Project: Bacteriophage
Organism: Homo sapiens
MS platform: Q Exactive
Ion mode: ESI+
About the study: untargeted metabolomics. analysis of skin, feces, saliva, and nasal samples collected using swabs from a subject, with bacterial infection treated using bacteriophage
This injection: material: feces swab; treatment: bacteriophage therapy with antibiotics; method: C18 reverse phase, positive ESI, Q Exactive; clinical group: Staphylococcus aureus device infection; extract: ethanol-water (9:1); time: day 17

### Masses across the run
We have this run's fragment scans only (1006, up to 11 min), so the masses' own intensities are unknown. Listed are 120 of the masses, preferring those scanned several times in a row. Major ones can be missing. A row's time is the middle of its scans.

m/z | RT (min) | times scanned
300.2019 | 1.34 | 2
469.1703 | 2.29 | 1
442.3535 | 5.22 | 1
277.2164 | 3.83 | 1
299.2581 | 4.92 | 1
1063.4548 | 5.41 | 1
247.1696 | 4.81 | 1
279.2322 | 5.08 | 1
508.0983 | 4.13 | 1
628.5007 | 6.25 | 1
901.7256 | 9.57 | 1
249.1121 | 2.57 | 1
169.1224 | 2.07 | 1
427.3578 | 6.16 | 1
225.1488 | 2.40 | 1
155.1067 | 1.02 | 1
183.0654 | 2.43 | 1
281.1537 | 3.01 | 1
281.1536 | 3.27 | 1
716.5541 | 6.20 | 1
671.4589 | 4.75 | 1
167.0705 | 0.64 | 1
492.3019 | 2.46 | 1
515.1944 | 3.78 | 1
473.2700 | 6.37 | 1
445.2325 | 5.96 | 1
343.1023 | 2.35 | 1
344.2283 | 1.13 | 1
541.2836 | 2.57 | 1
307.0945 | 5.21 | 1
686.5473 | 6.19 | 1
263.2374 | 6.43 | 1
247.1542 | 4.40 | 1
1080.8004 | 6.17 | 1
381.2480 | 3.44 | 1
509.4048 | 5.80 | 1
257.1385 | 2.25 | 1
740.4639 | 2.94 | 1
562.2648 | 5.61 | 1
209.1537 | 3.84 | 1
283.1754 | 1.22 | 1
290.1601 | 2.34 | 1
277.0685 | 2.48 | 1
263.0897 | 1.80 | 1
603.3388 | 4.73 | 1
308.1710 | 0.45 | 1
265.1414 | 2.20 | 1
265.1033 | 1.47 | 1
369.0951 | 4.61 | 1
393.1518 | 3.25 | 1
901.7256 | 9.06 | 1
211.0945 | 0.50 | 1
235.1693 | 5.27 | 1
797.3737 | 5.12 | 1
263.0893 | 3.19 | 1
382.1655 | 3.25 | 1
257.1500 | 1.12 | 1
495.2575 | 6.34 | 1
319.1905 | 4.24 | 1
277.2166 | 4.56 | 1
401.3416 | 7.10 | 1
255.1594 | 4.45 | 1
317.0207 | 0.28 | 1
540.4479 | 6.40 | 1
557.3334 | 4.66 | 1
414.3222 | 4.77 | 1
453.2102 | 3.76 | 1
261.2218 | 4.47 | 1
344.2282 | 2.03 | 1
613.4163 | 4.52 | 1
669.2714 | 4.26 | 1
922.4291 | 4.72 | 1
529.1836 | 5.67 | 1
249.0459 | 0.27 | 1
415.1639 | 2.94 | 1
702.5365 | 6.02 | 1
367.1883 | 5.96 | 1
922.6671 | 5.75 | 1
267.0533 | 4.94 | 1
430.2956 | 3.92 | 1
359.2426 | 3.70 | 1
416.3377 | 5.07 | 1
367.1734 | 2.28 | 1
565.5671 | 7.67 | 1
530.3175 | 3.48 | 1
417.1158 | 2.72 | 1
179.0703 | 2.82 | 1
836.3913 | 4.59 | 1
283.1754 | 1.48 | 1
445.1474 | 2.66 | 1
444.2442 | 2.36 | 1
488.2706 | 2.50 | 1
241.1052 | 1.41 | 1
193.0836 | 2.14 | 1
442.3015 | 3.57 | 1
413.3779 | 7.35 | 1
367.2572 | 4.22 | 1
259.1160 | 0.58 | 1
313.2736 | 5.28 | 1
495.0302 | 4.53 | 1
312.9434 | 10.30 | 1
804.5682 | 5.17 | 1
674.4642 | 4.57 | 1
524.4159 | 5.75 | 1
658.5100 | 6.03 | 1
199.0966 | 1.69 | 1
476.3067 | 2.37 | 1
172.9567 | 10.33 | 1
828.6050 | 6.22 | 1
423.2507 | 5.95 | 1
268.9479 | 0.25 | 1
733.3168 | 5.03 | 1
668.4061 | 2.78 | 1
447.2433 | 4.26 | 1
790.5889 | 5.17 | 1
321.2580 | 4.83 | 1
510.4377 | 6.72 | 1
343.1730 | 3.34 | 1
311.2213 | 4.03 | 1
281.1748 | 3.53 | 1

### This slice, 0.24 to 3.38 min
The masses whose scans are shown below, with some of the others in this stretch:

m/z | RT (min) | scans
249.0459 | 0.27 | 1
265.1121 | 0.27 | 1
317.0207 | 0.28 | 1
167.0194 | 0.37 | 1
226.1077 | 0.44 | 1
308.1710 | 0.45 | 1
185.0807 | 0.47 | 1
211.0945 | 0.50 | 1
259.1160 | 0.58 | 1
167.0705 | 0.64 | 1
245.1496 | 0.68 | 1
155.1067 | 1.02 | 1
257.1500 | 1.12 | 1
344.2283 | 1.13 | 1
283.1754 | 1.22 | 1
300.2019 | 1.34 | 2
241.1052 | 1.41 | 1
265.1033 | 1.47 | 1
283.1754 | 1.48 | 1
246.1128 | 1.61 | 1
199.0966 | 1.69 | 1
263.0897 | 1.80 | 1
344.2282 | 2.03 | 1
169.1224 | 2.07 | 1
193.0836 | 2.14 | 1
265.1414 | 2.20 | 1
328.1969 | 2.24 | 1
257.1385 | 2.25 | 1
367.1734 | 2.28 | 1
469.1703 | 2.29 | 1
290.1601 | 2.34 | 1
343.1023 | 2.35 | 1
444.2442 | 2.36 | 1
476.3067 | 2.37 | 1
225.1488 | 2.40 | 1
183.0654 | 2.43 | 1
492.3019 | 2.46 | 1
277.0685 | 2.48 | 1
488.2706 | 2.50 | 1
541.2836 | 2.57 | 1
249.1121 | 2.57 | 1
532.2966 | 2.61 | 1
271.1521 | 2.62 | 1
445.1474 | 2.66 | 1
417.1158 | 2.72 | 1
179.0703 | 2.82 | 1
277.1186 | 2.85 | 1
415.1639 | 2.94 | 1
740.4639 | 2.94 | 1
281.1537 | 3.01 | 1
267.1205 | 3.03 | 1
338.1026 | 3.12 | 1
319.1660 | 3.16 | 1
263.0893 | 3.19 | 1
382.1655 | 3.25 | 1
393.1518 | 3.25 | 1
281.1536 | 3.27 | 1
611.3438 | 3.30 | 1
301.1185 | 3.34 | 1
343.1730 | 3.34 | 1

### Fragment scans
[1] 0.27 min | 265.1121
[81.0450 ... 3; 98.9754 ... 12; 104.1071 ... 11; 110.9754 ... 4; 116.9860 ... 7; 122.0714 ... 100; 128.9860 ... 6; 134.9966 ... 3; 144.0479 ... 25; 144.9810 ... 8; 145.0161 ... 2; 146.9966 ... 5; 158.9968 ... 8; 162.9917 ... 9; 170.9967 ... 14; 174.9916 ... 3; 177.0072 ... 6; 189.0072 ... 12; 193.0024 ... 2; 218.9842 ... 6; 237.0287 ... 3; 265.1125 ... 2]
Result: Ion formula C12H17N4OS+; adduct and structure open. (p = 1.00). Class: Diazines.
Peak formulas, by exact mass:
  m/z 122.0714 C6H8N3+
  m/z 144.0479 C6H10NOS+
  m/z 265.1125 precursor

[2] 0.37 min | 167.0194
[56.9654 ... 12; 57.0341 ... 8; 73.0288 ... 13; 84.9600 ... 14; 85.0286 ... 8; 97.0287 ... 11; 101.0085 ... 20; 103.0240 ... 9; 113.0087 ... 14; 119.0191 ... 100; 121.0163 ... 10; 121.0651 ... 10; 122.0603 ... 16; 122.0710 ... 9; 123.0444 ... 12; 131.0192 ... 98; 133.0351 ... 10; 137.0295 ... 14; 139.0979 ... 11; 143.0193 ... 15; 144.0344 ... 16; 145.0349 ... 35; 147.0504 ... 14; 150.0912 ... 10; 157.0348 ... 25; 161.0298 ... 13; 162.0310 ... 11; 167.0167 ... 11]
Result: Fragments with one fitting formula: 97.0287 C5H5O2+.

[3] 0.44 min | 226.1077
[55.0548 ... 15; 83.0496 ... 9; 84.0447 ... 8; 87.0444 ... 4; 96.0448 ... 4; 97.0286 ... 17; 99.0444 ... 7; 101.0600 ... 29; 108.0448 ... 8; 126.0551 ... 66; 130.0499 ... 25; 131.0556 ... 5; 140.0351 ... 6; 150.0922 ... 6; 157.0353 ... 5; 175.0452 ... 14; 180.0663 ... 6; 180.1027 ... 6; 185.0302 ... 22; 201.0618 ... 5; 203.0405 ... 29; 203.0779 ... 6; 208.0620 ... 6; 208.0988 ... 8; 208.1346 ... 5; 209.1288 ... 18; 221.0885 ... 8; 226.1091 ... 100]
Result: Ion formula C11H16NO4+; adduct and structure open. (p = 0.98).
Peak formulas, by exact mass:
  m/z 55.0548 C4H7+
  m/z 83.0496 C5H7O+
  m/z 84.0447 C4H6NO+
  m/z 87.0444 C4H7O2+
  m/z 96.0448 C5H6NO+
  m/z 97.0286 C5H5O2+
  m/z 99.0444 C5H7O2+
  m/z 101.0600 C5H9O2+
  m/z 108.0448 C6H6NO+
  m/z 126.0551 C6H8NO2+
  m/z 130.0499 C5H8NO3+ (loss of C6H8O)
  m/z 140.0351 C6H6NO3+ (loss of C5H10O)
  m/z 150.0922 C9H12NO+ (loss of C2H4O3)
  m/z 180.0663 C9H10NO3+ (loss of C2H6O)
  m/z 180.1027 C10H14NO2+ (loss of CH2O2)
  m/z 226.1091 precursor
Possible structures for C11H15NO4 [M+H]+ (probability):
  5-(3-hydroxy-2-methyl-4-oxo-1-pyridinyl)pentanoic acid, Cc1c(O)c(=O)ccn1CCCCC(=O)O, p=0.07
  Cc1c(O)c(=O)ccn1C1CCC(CO)O1, p=0.05
  Cc1cn(C2CCC(CO)O2)c(=O)cc1O, p=0.04
  not listed, p=0.84

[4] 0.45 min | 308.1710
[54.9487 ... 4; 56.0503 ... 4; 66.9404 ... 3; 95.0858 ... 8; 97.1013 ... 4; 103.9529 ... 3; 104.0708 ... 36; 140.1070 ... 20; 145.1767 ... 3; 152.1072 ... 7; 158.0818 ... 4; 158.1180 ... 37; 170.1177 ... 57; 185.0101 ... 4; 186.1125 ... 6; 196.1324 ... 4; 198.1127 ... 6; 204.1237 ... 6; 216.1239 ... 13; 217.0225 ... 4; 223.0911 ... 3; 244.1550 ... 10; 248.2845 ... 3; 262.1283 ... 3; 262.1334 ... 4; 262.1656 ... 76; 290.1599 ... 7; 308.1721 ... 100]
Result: Likely formula C13H25NO7 ([M+H]+, ion C13H26NO7+). (p = 0.97). Class: Carboxylic acids and derivatives.
Peak formulas, by exact mass:
  m/z 56.0503 C3H6N+
  m/z 95.0858 C7H11+
  m/z 97.1013 C7H13+
  m/z 104.0708 C4H10NO2+
  m/z 140.1070 C8H14NO+
  m/z 152.1072 C9H14NO+
  m/z 158.0818 C7H12NO3+
  m/z 158.1180 C8H16NO2+
  m/z 170.1177 C9H16NO2+
  m/z 186.1125 C9H16NO3+
  m/z 198.1127 C10H16NO3+
  m/z 204.1237 C9H18NO4+
  m/z 216.1239 C10H18NO4+ (loss of C3H8O3)
  m/z 244.1550 C12H22NO4+ (loss of CH2O2 + H2O)
  m/z 262.1283 C11H20NO6+ (loss of C2H6O)
  m/z 262.1656 C12H24NO5+ (loss of CH2O2)
  m/z 290.1599 C13H24NO6+ (loss of H2O)
  m/z 308.1721 precursor
Possible structures for C13H25NO7 [M+H]+ (probability):
  O=C(O)CCCCCCC(NCC(O)C(O)CO)C(=O)O (in silico), p=0.22
  not listed, p=0.78

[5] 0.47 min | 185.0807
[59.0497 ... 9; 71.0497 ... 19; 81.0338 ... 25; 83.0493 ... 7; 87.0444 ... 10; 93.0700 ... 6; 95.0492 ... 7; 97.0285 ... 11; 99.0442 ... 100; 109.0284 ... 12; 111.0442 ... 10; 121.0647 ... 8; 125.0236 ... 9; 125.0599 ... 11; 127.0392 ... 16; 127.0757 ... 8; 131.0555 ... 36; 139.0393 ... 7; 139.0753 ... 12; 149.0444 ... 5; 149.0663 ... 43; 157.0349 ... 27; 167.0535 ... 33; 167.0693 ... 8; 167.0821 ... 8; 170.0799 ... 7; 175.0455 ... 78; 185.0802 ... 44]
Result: Ion formula C9H13O4+; adduct and structure open. (p = 0.95).
Peak formulas, by exact mass:
  m/z 59.0497 C3H7O+
  m/z 71.0497 C4H7O+
  m/z 81.0338 C5H5O+
  m/z 83.0493 C5H7O+
  m/z 87.0444 C4H7O2+ (loss of C5H6O2)
  m/z 93.0700 C7H9+ (loss of C2H4O4)
  m/z 95.0492 C6H7O+ (loss of C3H6O3)
  m/z 97.0285 C5H5O2+ (loss of C4H8O2)
  m/z 99.0442 C5H7O2+ (loss of C4H6O2)
  m/z 109.0284 C6H5O2+ (loss of C3H8O2)
  m/z 111.0442 C6H7O2+ (loss of C3H6O2)
  m/z 121.0647 C8H9O+ (loss of CH2O2 + H2O)
  m/z 125.0236 C6H5O3+ (loss of C3H8O)
  m/z 125.0599 C7H9O2+ (loss of C2H4O2)
  m/z 127.0392 C6H7O3+ (loss of C3H6O)
  m/z 127.0757 C7H11O2+ (loss of C2H2O2)
  m/z 139.0393 C7H7O3+ (loss of C2H6O)
  m/z 139.0753 C8H11O2+ (loss of CH2O2)
  m/z 185.0802 precursor
Possible structures for C9H12O4 [M+H]+ (probability):
  CC1(C)OC2C(=O)C=CC(O)C2O1, p=0.05
  CC1(C)OC2C(=O)C=C(CO)C2O1, p=0.04
  CC1(C)OC2CC(=CC=O)OC2O1, p=0.03
  not listed, p=0.88

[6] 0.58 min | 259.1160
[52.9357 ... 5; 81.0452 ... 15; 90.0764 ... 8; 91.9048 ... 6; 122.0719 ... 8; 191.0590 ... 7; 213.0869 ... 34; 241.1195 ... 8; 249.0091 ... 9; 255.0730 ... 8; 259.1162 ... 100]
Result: Fragments with one fitting formula: 122.0719 C6H8N3+, 81.0452 C4H5N2+.

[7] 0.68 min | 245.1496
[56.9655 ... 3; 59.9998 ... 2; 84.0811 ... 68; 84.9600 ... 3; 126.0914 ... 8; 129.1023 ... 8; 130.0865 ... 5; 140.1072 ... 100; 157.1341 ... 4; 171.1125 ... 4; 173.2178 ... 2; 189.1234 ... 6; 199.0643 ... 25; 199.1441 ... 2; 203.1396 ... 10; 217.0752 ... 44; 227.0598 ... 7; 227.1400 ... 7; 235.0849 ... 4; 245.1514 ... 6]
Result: Likely formula C11H20N2O4 ([M+H]+, ion C11H21N2O4+). (p = 0.95). Class: Carboxylic acids and derivatives.
Peak formulas, by exact mass:
  m/z 84.0811 C5H10N+
  m/z 126.0914 C7H12NO+
  m/z 129.1023 C6H13N2O+
  m/z 130.0865 C6H12NO2+
  m/z 140.1072 C8H14NO+
  m/z 171.1125 C8H15N2O2+ (loss of C3H6O2)
  m/z 189.1234 C8H17N2O3+ (loss of C3H4O)
  m/z 203.1396 C9H19N2O3+ (loss of C2H2O)
  m/z 227.1400 C11H19N2O3+ (loss of H2O)
  m/z 245.1514 precursor
Possible structures for C11H20N2O4 [M+H]+ (probability):
  2-acetamido-6-(propanoylamino)hexanoic acid, CCC(=O)NCCCCC(NC(C)=O)C(=O)O (in silico), p=0.22
  not listed, p=0.78

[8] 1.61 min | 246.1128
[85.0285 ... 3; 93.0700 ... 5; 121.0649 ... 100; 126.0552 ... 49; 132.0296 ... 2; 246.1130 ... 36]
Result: Ion formula C14H16NO3+; adduct and structure open. (p = 0.99).
Peak formulas, by exact mass:
  m/z 93.0700 C7H9+
  m/z 121.0649 C8H9O+
  m/z 126.0552 C6H8NO2+
  m/z 246.1130 precursor

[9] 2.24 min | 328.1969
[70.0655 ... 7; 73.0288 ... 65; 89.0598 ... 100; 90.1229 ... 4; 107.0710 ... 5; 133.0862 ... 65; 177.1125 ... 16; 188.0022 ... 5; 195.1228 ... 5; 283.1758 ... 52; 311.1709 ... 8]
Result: Ion formula C13H30NO8+; adduct and structure open. (p = 0.99). Class: Carboxylic acids and derivatives.
Peak formulas, by exact mass:
  m/z 73.0288 C3H5O2+
  m/z 89.0598 C4H9O2+
  m/z 107.0710 C4H11O3+
  m/z 133.0862 C6H13O3+
  m/z 177.1125 C8H17O4+
  m/z 195.1228 C8H19O5+
  m/z 283.1758 C12H27O7+ (loss of CH3NO)
  m/z 311.1709 C13H27O8+ (loss of NH3)

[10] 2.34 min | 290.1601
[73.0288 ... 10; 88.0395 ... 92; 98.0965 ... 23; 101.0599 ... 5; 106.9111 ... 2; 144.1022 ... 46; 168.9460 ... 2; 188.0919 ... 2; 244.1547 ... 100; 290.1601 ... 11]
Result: Likely formula C13H23NO6 ([M+H]+, ion C13H24NO6+). (p = 0.94). Class: Carboxylic acids and derivatives.
Peak formulas, by exact mass:
  m/z 73.0288 C3H5O2+
  m/z 88.0395 C3H6NO2+
  m/z 98.0965 C6H12N+
  m/z 101.0599 C5H9O2+
  m/z 144.1022 C7H14NO2+
  m/z 244.1547 C12H22NO4+ (loss of CH2O2)
  m/z 290.1601 precursor

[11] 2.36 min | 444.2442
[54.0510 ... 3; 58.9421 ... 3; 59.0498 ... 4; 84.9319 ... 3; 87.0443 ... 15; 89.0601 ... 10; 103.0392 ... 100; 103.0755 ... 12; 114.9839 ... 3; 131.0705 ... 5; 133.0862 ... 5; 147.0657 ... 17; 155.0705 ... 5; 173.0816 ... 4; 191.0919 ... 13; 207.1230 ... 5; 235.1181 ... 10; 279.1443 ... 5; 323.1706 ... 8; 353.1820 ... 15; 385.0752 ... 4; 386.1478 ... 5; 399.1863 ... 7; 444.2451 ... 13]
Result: Likely formula C18H34O11 ([M+NH4]+, ion C18H38NO11+). (p = 0.95). Class: Carboxylic acids and derivatives.
Peak formulas, by exact mass:
  m/z 87.0443 C4H7O2+
  m/z 89.0601 C4H9O2+
  m/z 103.0392 C4H7O3+
  m/z 103.0755 C5H11O2+
  m/z 131.0705 C6H11O3+
  m/z 133.0862 C6H13O3+
  m/z 147.0657 C6H11O4+
  m/z 155.0705 C8H11O3+
  m/z 191.0919 C8H15O5+
  m/z 207.1230 C9H19O5+
  m/z 235.1181 C10H19O6+
  m/z 279.1443 C12H23O7+
  m/z 323.1706 C14H27O8+
  m/z 353.1820 C15H29O9+ (loss of C3H9NO2)
  m/z 399.1863 C16H31O11+ (loss of C2H7N)
  m/z 444.2451 precursor
Possible structures for C18H34O11 [M+NH4]+ (probability):
  CCOC(=O)COCCOCCOCCOCCOCCOCCOCC(=O)O (in silico), p=0.12
  COC(=O)COCCOCCOCCOCCOCCOCCOCC(=O)OC, p=0.05
  COC(=O)CCOCCOCCOCCOCCOCCOCCOCC(=O)O, p=0.05
  not listed, p=0.78

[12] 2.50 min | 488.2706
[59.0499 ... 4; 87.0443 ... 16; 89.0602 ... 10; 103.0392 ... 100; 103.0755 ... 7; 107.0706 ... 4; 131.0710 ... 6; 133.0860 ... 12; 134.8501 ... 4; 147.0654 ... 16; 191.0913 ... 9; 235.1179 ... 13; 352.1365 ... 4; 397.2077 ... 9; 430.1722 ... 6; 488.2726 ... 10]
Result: Likely formula C20H38O12 ([M+NH4]+, ion C20H42NO12+). (p = 0.88). Class: Carboxylic acids and derivatives.
Peak formulas, by exact mass:
  m/z 59.0499 C3H7O+
  m/z 87.0443 C4H7O2+
  m/z 89.0602 C4H9O2+
  m/z 103.0392 C4H7O3+
  m/z 103.0755 C5H11O2+
  m/z 131.0710 C6H11O3+
  m/z 133.0860 C6H13O3+
  m/z 147.0654 C6H11O4+
  m/z 191.0913 C8H15O5+
  m/z 235.1179 C10H19O6+
  m/z 397.2077 C17H33O10+ (loss of C3H9NO2)
  m/z 488.2726 precursor
Possible structures for C20H38O12 [M+NH4]+ (probability):
  CCOC(=O)COCCOCCOCCOCCOCCOCCOCCOCC(=O)O (in silico), p=0.15
  COC(=O)CCOCCOCCOCCOCCOCCOCCOCCOCC(=O)O, p=0.13
  COC(=O)COCCOCCOCCOCCOCCOCCOCCOCC(=O)OC, p=0.04
  CC(=O)OCCOCCOCCOCCOCCOCCOCCOCCOCC(=O)O, p=0.03
  not listed, p=0.65

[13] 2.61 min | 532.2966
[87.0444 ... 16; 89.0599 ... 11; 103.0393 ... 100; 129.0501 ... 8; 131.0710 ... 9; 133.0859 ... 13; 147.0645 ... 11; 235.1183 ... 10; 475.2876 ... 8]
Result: Likely formula C22H42O13 ([M+NH4]+, ion C22H46NO13+). (p = 0.96). Class: Carboxylic acids and derivatives.
Peak formulas, by exact mass:
  m/z 87.0444 C4H7O2+
  m/z 89.0599 C4H9O2+
  m/z 103.0393 C4H7O3+
  m/z 131.0710 C6H11O3+
  m/z 133.0859 C6H13O3+
  m/z 147.0645 C6H11O4+
  m/z 235.1183 C10H19O6+
Possible structures for C22H42O13 [M+NH4]+ (probability):
  COC(=O)CCOCCOCCOCCOCCOCCOCCOCCOCCOCC(=O)O, p=0.26
  O=CCOCCOCCOCCOCCOCCOCCOCCOCCOCCOCC(=O)O, p=0.14
  CC(=O)OCCOCCOCCOCCOCCOCCOCCOCCOCCOCC(=O)O, p=0.09
  not listed, p=0.51

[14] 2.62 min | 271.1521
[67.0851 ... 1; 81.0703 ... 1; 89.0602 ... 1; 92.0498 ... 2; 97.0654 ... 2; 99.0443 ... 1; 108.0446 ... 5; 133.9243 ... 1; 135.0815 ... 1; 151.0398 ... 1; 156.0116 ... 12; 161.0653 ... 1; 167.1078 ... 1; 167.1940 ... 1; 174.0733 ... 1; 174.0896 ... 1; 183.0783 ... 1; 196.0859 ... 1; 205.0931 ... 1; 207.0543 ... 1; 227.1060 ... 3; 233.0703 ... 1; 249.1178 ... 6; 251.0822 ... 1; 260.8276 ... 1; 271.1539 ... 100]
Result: Fragments with one fitting formula: 108.0446 C6H6NO+, 92.0498 C6H6N+, 89.0602 C4H9O2+, 81.0703 C6H9+.

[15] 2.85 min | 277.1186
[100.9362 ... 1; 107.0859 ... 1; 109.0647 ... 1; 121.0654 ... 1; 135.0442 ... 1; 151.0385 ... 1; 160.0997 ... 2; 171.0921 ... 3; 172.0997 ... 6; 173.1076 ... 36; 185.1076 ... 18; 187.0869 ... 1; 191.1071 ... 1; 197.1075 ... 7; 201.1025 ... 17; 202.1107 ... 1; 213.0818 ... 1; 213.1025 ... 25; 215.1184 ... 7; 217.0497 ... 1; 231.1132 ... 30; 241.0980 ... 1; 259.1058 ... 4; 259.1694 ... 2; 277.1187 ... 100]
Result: Likely formula C14H16N2O4 ([M+H]+, ion C14H17N2O4+). (p = 0.87).
Peak formulas, by exact mass:
  m/z 171.0921 C11H11N2+
  m/z 172.0997 C11H12N2+•
  m/z 173.1076 C11H13N2+
  m/z 185.1076 C12H13N2+ (loss of C2H4O4)
  m/z 197.1075 C13H13N2+ (loss of CH4O4)
  m/z 201.1025 C12H13N2O+ (loss of C2H4O3)
  m/z 213.1025 C13H13N2O+ (loss of CH2O2 + H2O)
  m/z 215.1184 C13H15N2O+ (loss of CH2O3)
  m/z 231.1132 C13H15N2O2+ (loss of CH2O2)
  m/z 277.1187 precursor

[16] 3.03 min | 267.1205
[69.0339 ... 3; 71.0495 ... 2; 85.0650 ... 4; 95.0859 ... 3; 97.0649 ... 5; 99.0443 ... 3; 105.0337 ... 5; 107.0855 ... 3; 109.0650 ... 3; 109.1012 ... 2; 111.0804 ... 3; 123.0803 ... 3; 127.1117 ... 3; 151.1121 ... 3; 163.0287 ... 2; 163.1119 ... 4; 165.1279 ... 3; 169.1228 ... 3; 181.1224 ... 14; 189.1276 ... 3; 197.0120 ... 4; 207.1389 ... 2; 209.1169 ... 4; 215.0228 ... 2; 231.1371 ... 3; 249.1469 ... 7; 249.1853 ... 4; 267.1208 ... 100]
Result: Ion formula C12H20NaO5+; adduct and structure open. This ion alone may not settle the call. (p = 0.98).
Peak formulas, by exact mass:
  m/z 69.0339 C4H5O+
  m/z 71.0495 C4H7O+
  m/z 85.0650 C5H9O+
  m/z 95.0859 C7H11+
  m/z 97.0649 C6H9O+
  m/z 99.0443 C5H7O2+
  m/z 105.0337 C7H5O+
  m/z 107.0855 C8H11+
  m/z 109.0650 C7H9O+
  m/z 109.1012 C8H13+
  m/z 111.0804 C7H11O+
  m/z 123.0803 C8H11O+
  m/z 127.1117 C8H15O+
  m/z 151.1121 C10H15O+
  m/z 163.1119 C11H15O+
  m/z 165.1279 C11H17O+
  m/z 169.1228 C10H17O2+ (loss of C2H3NaO3)
  m/z 181.1224 C11H17O2+ (loss of CH3NaO3)
  m/z 209.1169 C12H17O3+
  m/z 267.1208 precursor

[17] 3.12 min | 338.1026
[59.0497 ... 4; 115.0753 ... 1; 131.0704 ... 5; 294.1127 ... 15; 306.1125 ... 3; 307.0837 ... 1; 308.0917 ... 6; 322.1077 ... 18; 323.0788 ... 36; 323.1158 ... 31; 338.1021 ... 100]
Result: Ion formula probably C19H16NO5+. (p = 0.74).
Peak formulas, by exact mass:
  m/z 59.0497 C3H7O+
  m/z 294.1127 C18H16NO3+ (loss of CO2)
  m/z 308.0917 C18H14NO4+ (loss of CH2O)
  m/z 323.0788 C18H13NO5+•
  m/z 338.1021 precursor

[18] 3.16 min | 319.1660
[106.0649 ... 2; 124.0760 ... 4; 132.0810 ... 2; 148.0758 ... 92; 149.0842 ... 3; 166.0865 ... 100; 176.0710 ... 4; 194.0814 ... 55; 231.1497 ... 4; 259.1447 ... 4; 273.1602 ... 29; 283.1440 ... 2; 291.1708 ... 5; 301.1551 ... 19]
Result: Likely formula C17H22N2O4 ([M+H]+, ion C17H23N2O4+). (p = 0.96).
Peak formulas, by exact mass:
  m/z 124.0760 C7H10NO+
  m/z 148.0758 C9H10NO+
  m/z 166.0865 C9H12NO2+
  m/z 194.0814 C10H12NO3+
  m/z 259.1447 C15H19N2O2+ (loss of C2H4O2)
  m/z 273.1602 C16H21N2O2+ (loss of CH2O2)
  m/z 291.1708 C16H23N2O3+ (loss of CO)
  m/z 301.1551 C17H21N2O3+ (loss of H2O)

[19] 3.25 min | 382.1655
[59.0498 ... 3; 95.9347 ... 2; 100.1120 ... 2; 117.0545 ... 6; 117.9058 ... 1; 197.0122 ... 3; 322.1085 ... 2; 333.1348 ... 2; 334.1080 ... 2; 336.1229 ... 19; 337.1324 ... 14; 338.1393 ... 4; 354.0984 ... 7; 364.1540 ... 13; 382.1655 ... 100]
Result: Likely formula C22H23NO5 ([M+H]+, ion C22H24NO5+). (p = 0.76).
Peak formulas, by exact mass:
  m/z 59.0498 C3H7O+
  m/z 100.1120 C6H14N+
  m/z 117.0545 C5H9O3+
  m/z 322.1085 C19H16NO4+ (loss of C3H8O)
  m/z 334.1080 C20H16NO4+
  m/z 336.1229 C20H18NO4+ (loss of C2H6O)
  m/z 337.1324 C20H19NO4+•
  m/z 338.1393 C20H20NO4+ (loss of C2H4O)
  m/z 364.1540 C22H22NO4+ (loss of H2O)
  m/z 382.1655 precursor

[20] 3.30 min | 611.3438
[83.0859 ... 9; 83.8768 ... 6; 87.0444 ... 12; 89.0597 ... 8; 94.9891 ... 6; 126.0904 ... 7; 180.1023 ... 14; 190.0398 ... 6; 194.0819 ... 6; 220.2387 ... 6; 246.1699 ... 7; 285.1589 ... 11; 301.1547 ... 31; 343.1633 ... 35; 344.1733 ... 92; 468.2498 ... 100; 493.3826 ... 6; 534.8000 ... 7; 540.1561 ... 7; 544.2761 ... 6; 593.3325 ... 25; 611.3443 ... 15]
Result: Likely formula C33H46N4O7 ([M+H]+, ion C33H47N4O7+). (p = 0.92). Class: Tetrapyrroles and derivatives.
Peak formulas, by exact mass:
  m/z 83.0859 C6H11+
  m/z 87.0444 C4H7O2+
  m/z 180.1023 C10H14NO2+
  m/z 194.0819 C10H12NO3+
  m/z 246.1699 C12H24NO4+
  m/z 301.1547 C17H21N2O3+
  m/z 343.1633 C16H25NO7+•
  m/z 344.1733 C19H24N2O4+•
  m/z 468.2498 C26H34N3O5+
  m/z 593.3325 C33H45N4O6+ (loss of H2O)
  m/z 611.3443 precursor

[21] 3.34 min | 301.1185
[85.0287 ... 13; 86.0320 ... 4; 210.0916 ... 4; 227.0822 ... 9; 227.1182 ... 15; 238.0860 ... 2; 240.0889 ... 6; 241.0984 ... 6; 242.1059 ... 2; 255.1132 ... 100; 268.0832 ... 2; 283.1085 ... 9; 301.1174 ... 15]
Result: Likely formula C16H16N2O4 ([M+H]+, ion C16H17N2O4+). (p = 0.82).
Peak formulas, by exact mass:
  m/z 85.0287 C4H5O2+
  m/z 227.0822 C13H11N2O2+ (loss of C3H6O2)
  m/z 227.1182 C14H15N2O+ (loss of C2H2O3)
  m/z 241.0984 C14H13N2O2+ (loss of C2H4O2)
  m/z 255.1132 C15H15N2O2+ (loss of CH2O2)
  m/z 283.1085 C16H15N2O3+ (loss of H2O)
  m/z 301.1174 precursor
Possible structures for C16H16N2O4 [M+H]+ (probability):
  C=CC1=C(C)C(=CC2=C(C)C(=CCC(=O)O)C(=O)N2)NC1=O (in silico), p=0.05
  C=CC1=C(C)C(=O)NC1=CC1=C(C)C(=CCC(=O)O)C(=O)N1 (in silico), p=0.05
  not listed, p=0.90

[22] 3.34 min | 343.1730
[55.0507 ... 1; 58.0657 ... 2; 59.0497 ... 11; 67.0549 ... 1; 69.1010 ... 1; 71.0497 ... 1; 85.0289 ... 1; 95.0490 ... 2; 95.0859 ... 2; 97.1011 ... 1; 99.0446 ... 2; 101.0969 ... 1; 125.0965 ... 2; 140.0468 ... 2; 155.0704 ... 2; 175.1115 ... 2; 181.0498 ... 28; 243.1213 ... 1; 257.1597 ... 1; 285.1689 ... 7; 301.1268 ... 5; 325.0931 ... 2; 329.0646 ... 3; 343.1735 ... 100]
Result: Losses from the precursor: C3H6 to 301.1268. Fragments with one fitting formula: 125.0965 C8H13O+, 99.0446 C5H7O2+, 97.1011 C7H13+, 95.0859 C7H11+, 95.0490 C6H7O+, 59.0497 C3H7O+, 58.0657 C3H8N+. Ranked ion formulas (unconfirmed): C15H28NaO7+ 0.26.

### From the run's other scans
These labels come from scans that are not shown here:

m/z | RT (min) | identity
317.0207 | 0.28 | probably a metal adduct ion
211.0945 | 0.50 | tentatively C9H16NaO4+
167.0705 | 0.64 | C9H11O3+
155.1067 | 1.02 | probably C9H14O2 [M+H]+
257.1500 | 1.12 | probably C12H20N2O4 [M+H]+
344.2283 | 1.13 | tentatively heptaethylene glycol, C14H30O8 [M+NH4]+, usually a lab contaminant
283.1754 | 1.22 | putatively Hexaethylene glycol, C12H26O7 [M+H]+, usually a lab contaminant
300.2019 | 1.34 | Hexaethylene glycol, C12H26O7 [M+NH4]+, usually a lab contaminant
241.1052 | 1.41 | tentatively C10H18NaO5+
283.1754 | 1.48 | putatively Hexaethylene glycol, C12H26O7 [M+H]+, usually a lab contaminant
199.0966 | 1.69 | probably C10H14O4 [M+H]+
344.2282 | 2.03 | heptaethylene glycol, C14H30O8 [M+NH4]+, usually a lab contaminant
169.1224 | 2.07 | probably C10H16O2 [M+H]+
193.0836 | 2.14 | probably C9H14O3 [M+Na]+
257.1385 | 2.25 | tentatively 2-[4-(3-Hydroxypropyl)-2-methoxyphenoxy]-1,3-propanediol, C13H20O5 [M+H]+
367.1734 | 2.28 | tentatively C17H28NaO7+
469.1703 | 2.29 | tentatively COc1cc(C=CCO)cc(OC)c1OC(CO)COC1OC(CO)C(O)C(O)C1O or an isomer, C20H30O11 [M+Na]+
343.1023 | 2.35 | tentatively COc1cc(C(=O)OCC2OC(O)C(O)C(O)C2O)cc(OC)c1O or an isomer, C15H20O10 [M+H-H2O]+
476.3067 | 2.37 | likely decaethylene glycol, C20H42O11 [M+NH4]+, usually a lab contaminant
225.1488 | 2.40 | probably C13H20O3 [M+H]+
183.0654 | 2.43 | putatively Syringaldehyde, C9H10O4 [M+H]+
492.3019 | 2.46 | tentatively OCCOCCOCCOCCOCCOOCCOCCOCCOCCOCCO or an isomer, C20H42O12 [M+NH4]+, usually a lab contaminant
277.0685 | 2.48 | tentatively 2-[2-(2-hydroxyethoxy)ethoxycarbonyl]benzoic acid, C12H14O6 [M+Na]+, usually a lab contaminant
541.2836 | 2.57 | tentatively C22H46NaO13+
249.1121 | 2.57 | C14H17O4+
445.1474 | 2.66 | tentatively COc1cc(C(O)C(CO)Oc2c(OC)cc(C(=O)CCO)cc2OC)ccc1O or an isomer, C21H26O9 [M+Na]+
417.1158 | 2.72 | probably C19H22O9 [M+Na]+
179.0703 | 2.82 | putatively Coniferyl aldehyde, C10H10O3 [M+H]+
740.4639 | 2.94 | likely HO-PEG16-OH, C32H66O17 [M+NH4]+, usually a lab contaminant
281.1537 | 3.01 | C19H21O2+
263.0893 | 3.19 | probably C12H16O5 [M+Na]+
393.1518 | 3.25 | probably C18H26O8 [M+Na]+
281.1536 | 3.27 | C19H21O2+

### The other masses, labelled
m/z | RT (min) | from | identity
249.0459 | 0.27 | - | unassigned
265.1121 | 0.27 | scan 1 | C12H17N4OS+
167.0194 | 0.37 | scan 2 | unassigned
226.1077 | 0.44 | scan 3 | C11H16NO4+
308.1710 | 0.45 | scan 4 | probably C13H25NO7 [M+H]+
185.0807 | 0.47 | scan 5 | C9H13O4+
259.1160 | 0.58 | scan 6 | unassigned
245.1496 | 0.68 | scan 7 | probably C11H20N2O4 [M+H]+
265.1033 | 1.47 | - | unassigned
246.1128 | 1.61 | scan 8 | C14H16NO3+
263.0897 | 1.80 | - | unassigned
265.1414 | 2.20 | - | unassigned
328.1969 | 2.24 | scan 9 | C13H30NO8+
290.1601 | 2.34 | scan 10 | probably C13H23NO6 [M+H]+
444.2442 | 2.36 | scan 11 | probably C18H34O11 [M+NH4]+
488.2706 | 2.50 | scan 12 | probably C20H38O12 [M+NH4]+
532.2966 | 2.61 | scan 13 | probably C22H42O13 [M+NH4]+
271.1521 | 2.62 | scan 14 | unassigned
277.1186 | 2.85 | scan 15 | probably C14H16N2O4 [M+H]+
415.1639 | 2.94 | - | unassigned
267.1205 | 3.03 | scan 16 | probably C12H20NaO5+
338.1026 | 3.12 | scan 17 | tentatively C19H16NO5+
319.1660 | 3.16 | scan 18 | probably C17H22N2O4 [M+H]+
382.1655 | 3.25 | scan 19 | probably C22H23NO5 [M+H]+
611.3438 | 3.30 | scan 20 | probably C33H46N4O7 [M+H]+
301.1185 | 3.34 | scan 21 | probably C16H16N2O4 [M+H]+
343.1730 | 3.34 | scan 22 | unassigned